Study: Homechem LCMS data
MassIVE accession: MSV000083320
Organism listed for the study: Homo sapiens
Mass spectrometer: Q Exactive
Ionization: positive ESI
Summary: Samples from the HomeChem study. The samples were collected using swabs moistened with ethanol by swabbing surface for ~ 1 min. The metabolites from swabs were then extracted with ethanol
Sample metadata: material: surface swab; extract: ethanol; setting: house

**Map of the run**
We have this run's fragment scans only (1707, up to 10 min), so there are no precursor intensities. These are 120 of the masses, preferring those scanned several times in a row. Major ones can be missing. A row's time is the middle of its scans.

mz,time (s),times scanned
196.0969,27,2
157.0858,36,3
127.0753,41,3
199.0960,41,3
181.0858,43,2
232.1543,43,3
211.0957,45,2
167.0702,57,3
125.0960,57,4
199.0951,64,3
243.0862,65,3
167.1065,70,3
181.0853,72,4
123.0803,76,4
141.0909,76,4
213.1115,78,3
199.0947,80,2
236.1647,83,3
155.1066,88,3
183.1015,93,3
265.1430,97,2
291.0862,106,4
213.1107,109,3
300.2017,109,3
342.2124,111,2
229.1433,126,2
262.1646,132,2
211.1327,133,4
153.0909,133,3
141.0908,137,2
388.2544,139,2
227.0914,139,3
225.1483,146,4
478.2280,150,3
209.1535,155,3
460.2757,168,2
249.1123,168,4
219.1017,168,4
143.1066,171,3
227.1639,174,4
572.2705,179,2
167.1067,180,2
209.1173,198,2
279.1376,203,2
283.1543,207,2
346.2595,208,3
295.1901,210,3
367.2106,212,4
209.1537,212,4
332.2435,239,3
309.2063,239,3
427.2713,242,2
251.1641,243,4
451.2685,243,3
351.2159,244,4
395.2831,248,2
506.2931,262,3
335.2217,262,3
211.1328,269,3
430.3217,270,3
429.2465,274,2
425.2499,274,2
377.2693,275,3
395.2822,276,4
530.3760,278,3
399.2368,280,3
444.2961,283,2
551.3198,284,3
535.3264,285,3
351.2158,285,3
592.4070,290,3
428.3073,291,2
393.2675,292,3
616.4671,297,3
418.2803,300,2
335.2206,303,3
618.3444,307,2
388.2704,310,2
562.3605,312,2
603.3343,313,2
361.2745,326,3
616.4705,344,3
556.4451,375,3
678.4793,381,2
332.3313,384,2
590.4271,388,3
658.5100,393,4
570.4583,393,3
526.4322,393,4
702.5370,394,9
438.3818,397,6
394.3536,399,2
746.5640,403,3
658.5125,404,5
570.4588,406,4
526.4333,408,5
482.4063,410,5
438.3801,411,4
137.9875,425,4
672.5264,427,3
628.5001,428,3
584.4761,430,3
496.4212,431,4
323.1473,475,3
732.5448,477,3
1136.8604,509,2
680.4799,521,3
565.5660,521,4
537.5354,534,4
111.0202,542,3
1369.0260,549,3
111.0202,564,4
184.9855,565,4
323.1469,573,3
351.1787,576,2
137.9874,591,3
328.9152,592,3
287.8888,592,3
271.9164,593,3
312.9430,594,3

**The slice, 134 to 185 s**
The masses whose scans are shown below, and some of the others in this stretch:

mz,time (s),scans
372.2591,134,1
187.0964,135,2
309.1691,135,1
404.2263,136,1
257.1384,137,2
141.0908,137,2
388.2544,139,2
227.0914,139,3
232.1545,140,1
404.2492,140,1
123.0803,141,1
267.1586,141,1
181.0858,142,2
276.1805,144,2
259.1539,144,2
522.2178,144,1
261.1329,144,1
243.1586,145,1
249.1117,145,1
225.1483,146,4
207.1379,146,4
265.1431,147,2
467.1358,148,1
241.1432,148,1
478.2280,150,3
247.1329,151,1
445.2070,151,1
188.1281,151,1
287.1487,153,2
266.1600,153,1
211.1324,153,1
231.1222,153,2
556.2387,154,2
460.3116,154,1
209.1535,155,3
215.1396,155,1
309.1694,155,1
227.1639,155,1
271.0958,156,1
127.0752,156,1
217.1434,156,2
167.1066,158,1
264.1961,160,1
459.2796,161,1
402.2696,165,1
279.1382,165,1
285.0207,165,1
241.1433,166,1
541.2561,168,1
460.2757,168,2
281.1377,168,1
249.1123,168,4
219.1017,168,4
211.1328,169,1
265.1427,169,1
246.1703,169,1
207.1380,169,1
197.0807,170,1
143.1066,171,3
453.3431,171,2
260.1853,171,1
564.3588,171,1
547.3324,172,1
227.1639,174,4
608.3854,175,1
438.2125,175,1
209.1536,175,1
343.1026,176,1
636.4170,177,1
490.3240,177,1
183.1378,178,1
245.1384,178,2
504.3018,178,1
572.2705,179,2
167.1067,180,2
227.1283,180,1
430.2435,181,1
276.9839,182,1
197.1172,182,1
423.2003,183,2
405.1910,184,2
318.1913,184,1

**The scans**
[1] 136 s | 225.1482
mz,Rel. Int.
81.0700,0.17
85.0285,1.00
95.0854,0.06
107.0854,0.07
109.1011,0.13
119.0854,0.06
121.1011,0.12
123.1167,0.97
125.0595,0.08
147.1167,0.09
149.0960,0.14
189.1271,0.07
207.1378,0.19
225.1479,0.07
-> The ion is C13H21O3+. Confidence 1.00.

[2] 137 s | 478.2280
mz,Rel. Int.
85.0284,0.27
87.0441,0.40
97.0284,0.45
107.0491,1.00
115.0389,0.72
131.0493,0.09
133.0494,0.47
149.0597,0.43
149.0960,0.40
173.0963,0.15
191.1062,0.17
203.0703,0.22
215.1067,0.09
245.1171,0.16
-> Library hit: CC(CCc1ccc(O)cc1)OC1OC(COC2OCC(O)(CO)C2O)C(O)C(O)C1O; C21H32O11; [M+NH4]+. Stereochemistry is not determined. Belongs to Lipids and lipid-like molecules / Fatty Acyls.

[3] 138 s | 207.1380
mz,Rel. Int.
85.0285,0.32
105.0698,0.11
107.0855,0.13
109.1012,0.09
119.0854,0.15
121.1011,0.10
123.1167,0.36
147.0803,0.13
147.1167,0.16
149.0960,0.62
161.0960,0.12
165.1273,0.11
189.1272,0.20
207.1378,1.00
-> Assigned product ions: 189.1272 C13H17O+, 149.0960 C10H13O+, 147.1167 C11H15+, 123.1167 C9H15+, 119.0854 C9H11+, 85.0285 C4H5O2+. The ion is C13H19O2+. Confidence 0.99.

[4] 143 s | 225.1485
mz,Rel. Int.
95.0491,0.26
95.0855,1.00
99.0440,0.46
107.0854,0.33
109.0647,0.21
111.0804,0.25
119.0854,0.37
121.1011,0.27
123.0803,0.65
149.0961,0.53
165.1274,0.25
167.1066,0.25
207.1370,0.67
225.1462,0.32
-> Ion C13H21O3+, likely [M+H]+ of C13H20O3; structure open. Confidence 0.85.

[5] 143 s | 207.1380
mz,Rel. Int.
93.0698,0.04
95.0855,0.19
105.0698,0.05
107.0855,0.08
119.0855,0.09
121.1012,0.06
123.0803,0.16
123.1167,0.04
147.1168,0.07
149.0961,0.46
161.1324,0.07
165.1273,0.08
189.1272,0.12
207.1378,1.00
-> The ion is C13H19O2+. Confidence 1.00.

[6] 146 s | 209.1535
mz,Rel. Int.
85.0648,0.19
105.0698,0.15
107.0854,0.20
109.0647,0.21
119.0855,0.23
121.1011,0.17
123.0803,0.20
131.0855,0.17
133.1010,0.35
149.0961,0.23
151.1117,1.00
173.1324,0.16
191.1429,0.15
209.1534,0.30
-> The ion is C13H21O2+. Confidence 1.00.

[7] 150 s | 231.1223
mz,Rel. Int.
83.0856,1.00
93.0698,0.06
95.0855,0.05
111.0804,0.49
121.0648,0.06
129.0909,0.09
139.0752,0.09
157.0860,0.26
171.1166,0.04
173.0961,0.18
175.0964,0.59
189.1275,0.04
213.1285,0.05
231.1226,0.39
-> The ion is C11H19O5+. Confidence 0.99.
Chance of each structure for C11H18O5 [M+H]+: 0.24 8-(oxiran-2-ylmethoxy)-8-oxooctanoic acid, O=C(O)CCCCCCC(=O)OCC1CO1; 0.03 O=C1CCCCCCC(=O)OC(CO)CO1 (in silico); 0.73 none of these

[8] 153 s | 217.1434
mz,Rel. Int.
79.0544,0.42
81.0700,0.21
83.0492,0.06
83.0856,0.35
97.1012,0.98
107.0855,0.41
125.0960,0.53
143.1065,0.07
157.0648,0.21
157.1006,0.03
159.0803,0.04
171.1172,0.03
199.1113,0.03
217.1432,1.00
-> The ion is C11H21O4+. Possibly formed in the source. Confidence 1.00.

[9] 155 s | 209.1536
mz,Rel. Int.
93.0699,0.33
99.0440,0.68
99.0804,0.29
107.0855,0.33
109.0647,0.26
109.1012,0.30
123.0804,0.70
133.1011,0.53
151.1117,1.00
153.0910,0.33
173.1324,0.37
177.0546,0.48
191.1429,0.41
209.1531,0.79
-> The ion is C13H21O2+. Confidence 1.00.

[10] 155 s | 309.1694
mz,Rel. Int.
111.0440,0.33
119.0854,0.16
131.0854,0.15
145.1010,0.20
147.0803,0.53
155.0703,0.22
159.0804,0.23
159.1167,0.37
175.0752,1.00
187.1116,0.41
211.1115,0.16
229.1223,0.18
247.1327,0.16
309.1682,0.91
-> The ion is C17H25O5+. Confidence 0.98.

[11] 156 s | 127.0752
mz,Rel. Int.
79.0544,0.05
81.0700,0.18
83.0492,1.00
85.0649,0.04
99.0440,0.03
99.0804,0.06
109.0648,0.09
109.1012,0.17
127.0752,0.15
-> Peaks explained: 109.0648 C7H9O+, 83.0492 C5H7O+, 81.0700 C6H9+. The ion is C7H11O2+. Confidence 1.00.

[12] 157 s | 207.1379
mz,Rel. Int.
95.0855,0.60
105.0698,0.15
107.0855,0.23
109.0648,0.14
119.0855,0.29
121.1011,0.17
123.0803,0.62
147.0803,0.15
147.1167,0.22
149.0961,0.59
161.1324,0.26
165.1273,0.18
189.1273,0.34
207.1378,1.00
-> The ion is C13H19O2+. Confidence 1.00.

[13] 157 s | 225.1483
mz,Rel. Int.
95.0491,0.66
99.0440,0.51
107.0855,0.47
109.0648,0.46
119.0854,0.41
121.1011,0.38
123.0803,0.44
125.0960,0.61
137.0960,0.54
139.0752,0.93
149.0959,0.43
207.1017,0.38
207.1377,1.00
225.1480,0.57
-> Ion C13H21O3+, likely [M+H]+ of C13H20O3; structure open. Confidence 0.76.

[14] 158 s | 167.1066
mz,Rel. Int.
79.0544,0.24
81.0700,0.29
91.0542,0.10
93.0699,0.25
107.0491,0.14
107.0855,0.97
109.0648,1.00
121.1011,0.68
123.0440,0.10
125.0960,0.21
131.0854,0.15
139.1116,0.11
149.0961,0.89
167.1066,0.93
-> Assigned ions: 149.0961 C10H13O+, 121.1011 C9H13+, 109.0648 C7H9O+, 107.0855 C8H11+, 93.0699 C7H9+, 81.0700 C6H9+. The ion is C10H15O2+. Confidence 1.00.

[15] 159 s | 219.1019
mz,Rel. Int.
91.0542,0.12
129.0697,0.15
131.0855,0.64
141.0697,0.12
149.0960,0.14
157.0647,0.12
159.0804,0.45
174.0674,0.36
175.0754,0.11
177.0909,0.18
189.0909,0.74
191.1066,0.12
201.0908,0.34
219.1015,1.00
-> Fragment formulas: 201.0908 C13H13O2+, 189.0909 C12H13O2+, 159.0804 C11H11O+, 131.0855 C10H11+. The ion is C13H15O3+. Confidence 1.00.

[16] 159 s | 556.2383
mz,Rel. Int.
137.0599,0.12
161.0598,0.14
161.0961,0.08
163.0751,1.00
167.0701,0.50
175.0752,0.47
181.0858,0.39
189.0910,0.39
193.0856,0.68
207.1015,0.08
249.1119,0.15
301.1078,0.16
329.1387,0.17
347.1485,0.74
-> Ion C26H38NO12+, likely [M+NH4]+ of C26H34O12; structure open. Confidence 0.99.

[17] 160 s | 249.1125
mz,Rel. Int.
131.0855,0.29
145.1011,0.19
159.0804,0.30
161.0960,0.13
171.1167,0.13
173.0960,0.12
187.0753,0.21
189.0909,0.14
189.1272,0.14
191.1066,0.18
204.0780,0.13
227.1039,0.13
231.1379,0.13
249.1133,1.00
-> Assigned ions: 187.0753 C12H11O2+, 159.0804 C11H11O+, 131.0855 C10H11+. The ion is C14H17O4+. Confidence 1.00.

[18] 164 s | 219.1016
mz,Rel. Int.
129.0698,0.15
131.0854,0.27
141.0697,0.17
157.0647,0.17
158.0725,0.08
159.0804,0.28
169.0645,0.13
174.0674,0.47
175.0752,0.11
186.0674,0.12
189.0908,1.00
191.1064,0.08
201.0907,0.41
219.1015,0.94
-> The ion is C13H15O3+. Confidence 1.00.

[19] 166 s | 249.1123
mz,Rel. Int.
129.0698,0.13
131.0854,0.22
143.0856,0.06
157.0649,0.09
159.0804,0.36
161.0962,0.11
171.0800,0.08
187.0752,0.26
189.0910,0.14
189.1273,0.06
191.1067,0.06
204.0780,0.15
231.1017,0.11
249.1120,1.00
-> Fragment formulas: 187.0752 C12H11O2+, 159.0804 C11H11O+, 131.0854 C10H11+. The ion is C14H17O4+. Confidence 1.00.

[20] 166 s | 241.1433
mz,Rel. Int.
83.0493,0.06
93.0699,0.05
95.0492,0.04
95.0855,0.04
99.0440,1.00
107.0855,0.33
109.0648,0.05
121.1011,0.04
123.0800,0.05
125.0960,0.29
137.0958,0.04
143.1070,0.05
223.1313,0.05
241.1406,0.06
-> Assigned product ions: 143.1070 C8H15O2+, 125.0960 C8H13O+, 123.0800 C8H11O+, 107.0855 C8H11+, 99.0440 C5H7O2+, 83.0493 C5H7O+. Ion C13H21O4+, likely [M+H]+ of C13H20O4; structure open. Confidence 0.86.

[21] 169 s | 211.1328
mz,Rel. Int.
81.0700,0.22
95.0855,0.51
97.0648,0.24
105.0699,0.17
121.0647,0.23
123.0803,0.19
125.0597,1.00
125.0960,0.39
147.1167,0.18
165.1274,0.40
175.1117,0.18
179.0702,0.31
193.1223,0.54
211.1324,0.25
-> Level 3: related to the [M+H-H2O]+ ion of 5-(6-Methyl-6-hydroxyheptyl)furan-2(5H)-one, CC(C)(O)CCCCCC1C=CC(=O)O1, with +O (+15.9949 Da). Ion formula C12H19O3+. The formula is firmer than the structure.

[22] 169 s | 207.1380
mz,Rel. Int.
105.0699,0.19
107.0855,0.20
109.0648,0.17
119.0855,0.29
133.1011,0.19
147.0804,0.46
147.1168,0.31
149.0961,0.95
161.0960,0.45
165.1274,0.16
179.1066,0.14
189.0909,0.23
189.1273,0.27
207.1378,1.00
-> Assigned ions: 189.1273 C13H17O+, 161.0960 C11H13O+, 149.0961 C10H13O+, 147.1168 C11H15+, 147.0804 C10H11O+, 119.0855 C9H11+. The ion is C13H19O2+. Confidence 1.00.

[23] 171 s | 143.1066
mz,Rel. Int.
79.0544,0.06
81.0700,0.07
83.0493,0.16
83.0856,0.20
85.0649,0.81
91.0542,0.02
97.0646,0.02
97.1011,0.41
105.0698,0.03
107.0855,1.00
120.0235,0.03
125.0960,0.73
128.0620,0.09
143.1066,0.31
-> Fragment formulas: 107.0855 C8H11+, 85.0649 C5H9O+. The ion is C8H15O2+. Confidence 1.00.

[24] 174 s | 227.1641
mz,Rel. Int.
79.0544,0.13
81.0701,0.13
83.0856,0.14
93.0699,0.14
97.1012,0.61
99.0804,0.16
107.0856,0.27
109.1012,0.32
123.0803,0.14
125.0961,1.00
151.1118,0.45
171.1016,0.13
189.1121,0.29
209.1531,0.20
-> The ion is C13H23O3+. Confidence 1.00.

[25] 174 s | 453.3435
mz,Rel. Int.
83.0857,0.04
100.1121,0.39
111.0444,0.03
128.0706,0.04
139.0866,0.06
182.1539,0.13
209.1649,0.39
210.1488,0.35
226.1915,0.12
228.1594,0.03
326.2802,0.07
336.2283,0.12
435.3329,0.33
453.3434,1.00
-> The ion is C24H45N4O4+. Confidence 1.00. Class: Lactams.

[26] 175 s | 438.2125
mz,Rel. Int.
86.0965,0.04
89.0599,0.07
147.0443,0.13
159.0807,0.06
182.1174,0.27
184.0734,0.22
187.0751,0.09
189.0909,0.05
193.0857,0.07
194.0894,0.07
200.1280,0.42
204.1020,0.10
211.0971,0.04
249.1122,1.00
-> The ion is C22H32NO8+. Confidence 0.99.

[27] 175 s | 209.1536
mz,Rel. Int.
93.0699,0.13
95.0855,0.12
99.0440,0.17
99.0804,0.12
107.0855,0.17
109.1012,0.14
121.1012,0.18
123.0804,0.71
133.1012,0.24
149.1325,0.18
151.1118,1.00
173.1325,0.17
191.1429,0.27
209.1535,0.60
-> The ion is C13H21O2+. Confidence 1.00.

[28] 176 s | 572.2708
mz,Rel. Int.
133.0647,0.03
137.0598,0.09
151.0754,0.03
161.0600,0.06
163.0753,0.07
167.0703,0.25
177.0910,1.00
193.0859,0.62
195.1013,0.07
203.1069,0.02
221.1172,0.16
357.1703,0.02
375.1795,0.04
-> Ion C27H42NO12+, likely [M+NH4]+ of C27H38O12; structure open. Confidence 0.99.

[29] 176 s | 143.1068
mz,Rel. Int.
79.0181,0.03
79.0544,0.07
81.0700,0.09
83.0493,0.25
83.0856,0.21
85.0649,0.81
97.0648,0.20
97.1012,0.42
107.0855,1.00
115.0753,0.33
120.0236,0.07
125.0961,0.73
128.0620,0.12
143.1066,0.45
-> Ion C8H15O2+, likely [M+H]+ of C8H14O2; structure open. Confidence 0.79.

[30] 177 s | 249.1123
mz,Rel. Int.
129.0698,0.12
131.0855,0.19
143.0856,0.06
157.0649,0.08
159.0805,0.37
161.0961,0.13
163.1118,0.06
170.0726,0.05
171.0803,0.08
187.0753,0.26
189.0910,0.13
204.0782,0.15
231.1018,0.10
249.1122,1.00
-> Fragment formulas: 189.0910 C12H13O2+, 187.0753 C12H11O2+, 161.0961 C11H13O+, 159.0805 C11H11O+, 131.0855 C10H11+, 129.0698 C10H9+. The ion is C14H17O4+. Confidence 1.00.

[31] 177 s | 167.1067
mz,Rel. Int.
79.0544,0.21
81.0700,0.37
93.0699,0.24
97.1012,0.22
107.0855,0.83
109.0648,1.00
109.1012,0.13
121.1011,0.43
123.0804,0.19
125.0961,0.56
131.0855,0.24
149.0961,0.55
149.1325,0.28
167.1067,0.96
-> The ion is C10H15O2+. Confidence 1.00.

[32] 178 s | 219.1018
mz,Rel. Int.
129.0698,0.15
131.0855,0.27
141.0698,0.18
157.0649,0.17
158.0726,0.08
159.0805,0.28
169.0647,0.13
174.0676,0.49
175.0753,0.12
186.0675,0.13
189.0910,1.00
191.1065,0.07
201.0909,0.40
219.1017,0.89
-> The ion is C13H15O3+. Confidence 1.00.

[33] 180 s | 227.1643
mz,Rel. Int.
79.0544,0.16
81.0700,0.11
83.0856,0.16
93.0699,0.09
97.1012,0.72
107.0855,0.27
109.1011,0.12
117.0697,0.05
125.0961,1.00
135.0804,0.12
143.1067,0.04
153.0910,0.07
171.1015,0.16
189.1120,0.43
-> Fragment formulas: 125.0961 C8H13O+, 107.0855 C8H11+, 97.1012 C7H13+. The ion is C13H23O3+. Confidence 1.00.

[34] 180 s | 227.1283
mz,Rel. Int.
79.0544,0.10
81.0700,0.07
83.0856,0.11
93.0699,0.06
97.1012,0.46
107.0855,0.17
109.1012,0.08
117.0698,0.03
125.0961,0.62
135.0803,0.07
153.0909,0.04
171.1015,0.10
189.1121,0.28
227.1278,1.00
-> Assigned product ions: 189.1121 C9H17O4+, 125.0961 C8H13O+, 107.0855 C8H11+, 97.1012 C7H13+, 83.0856 C6H11+, 79.0544 C6H7+. The ion is C12H19O4+. Possibly formed in the source. Confidence 1.00.

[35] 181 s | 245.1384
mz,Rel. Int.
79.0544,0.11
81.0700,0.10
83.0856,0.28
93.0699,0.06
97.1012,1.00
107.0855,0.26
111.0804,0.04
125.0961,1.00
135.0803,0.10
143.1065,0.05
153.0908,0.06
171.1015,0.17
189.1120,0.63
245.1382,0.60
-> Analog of Diethyl 2-methyl-3-oxosuccinate (CCOC(=O)C(=O)C(C)C(=O)OCC); mass difference +42.0470, +C3H6. So [M+H]+ of C12H20O5. Treat the relationship as a lead only.

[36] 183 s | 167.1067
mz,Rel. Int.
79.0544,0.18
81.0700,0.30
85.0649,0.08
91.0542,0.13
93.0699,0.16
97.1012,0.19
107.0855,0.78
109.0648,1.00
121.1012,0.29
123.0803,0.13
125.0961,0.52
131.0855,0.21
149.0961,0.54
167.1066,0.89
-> The ion is C10H15O2+. Confidence 1.00.

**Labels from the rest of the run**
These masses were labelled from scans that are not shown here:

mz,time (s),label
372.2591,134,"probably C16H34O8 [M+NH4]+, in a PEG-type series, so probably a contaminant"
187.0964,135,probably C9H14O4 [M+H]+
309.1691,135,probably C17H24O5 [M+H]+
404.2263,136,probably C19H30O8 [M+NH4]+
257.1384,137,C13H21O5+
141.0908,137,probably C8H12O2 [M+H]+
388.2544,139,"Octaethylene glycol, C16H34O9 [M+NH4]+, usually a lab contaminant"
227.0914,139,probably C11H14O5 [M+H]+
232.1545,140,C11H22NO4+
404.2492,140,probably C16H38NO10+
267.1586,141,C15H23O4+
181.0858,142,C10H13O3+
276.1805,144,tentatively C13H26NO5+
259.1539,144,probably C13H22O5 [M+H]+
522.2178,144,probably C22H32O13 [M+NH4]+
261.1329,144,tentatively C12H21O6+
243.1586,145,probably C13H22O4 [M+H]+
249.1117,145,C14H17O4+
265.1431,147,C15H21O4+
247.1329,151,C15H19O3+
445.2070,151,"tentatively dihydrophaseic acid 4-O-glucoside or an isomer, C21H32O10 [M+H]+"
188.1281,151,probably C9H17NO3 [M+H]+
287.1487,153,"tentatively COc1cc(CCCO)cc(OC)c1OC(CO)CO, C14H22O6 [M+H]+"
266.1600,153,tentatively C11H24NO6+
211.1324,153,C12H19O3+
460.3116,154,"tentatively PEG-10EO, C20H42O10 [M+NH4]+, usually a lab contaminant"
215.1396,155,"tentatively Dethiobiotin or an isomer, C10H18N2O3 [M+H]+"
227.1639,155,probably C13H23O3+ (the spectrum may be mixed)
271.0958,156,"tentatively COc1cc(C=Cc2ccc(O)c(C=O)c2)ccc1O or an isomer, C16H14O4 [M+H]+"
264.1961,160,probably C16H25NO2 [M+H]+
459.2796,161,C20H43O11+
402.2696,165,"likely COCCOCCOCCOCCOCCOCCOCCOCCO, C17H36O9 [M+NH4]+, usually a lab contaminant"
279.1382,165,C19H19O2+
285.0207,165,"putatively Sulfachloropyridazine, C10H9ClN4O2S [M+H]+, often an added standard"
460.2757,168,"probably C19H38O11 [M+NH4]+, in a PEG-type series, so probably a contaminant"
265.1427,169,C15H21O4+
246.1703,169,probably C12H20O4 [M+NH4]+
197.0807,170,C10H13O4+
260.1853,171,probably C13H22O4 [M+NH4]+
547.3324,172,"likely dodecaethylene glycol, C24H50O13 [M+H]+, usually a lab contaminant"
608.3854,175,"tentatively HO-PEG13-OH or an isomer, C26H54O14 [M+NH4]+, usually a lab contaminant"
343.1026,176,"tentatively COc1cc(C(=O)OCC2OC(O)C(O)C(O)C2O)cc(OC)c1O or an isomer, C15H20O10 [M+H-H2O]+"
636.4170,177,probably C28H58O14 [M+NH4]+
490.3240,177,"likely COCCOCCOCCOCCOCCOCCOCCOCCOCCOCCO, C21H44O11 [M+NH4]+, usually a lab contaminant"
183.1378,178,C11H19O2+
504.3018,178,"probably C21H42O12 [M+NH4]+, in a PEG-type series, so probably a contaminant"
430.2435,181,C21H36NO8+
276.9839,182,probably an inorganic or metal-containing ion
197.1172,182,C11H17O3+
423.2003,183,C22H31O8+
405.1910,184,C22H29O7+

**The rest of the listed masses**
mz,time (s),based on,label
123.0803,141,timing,probably [M+H-H2O]+ of the molecule that gives 141.0908 (C8H12O2)
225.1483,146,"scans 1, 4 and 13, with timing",probably [M+H-H2O]+ of the molecule that gives 243.1586 (C13H22O4)
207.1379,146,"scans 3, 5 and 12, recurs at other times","C13H19O2+ (perhaps background, or a peak's tail)"
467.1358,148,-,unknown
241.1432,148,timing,probably [M+H-H2O]+ of the molecule that gives 259.1539 (C13H22O5)
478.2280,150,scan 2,"putatively CC(CCc1ccc(O)cc1)OC1OC(COC2OCC(O)(CO)C2O)C(O)C(O)C1O or an isomer, C21H32O11 [M+NH4]+"
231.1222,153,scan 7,C11H19O5+
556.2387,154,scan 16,probably C26H34O12 [M+NH4]+
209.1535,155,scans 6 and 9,C13H21O2+
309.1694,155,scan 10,C17H25O5+
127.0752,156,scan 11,C7H11O2+
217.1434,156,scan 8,C11H21O4+
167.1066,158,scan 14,C10H15O2+
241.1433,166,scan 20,probably C13H20O4 [M+H]+
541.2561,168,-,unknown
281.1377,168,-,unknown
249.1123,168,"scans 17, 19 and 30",C14H17O4+
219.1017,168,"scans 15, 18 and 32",C13H15O3+
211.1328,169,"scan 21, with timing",probably [M+H-H2O]+ of the molecule that gives 246.1703 (C12H20O4)
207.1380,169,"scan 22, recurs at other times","C13H19O2+ (perhaps background, or a peak's tail)"
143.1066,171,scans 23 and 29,probably C8H14O2 [M+H]+
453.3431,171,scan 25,C24H45N4O4+
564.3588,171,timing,"probably [M+NH4]+ of the molecule that gives 547.3324 (likely dodecaethylene glycol), usually a lab contaminant"
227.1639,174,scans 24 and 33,C13H23O3+
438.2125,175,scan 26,C22H32NO8+
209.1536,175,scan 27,C13H21O2+
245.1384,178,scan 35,probably C12H20O5 [M+H]+
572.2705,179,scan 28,probably C27H38O12 [M+NH4]+
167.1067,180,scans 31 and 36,C10H15O2+
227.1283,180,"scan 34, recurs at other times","C12H19O4+ (perhaps background, or a peak's tail)"
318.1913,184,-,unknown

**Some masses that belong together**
- At 137 s, 2 masses probably come from one molecule, C8H12O2: 141.0908 [M+H]+ and 123.0803 [M+H-H2O]+.
- At 144 s, 2 masses probably come from one molecule, C13H22O5: 259.1539 [M+H]+ and 241.1432 [M+H-H2O]+.
- At 145 s, 2 masses probably come from one molecule, C13H22O4: 243.1586 [M+H]+ and 225.1483 [M+H-H2O]+.
- At 169 s, 2 masses probably come from one molecule, C12H20O4: 246.1703 [M+NH4]+ and 211.1328 [M+H-H2O]+.
- At 172 s, 2 masses probably come from one molecule, likely dodecaethylene glycol (C24H50O13), usually a lab contaminant: 547.3324 [M+H]+ and 564.3588 [M+NH4]+.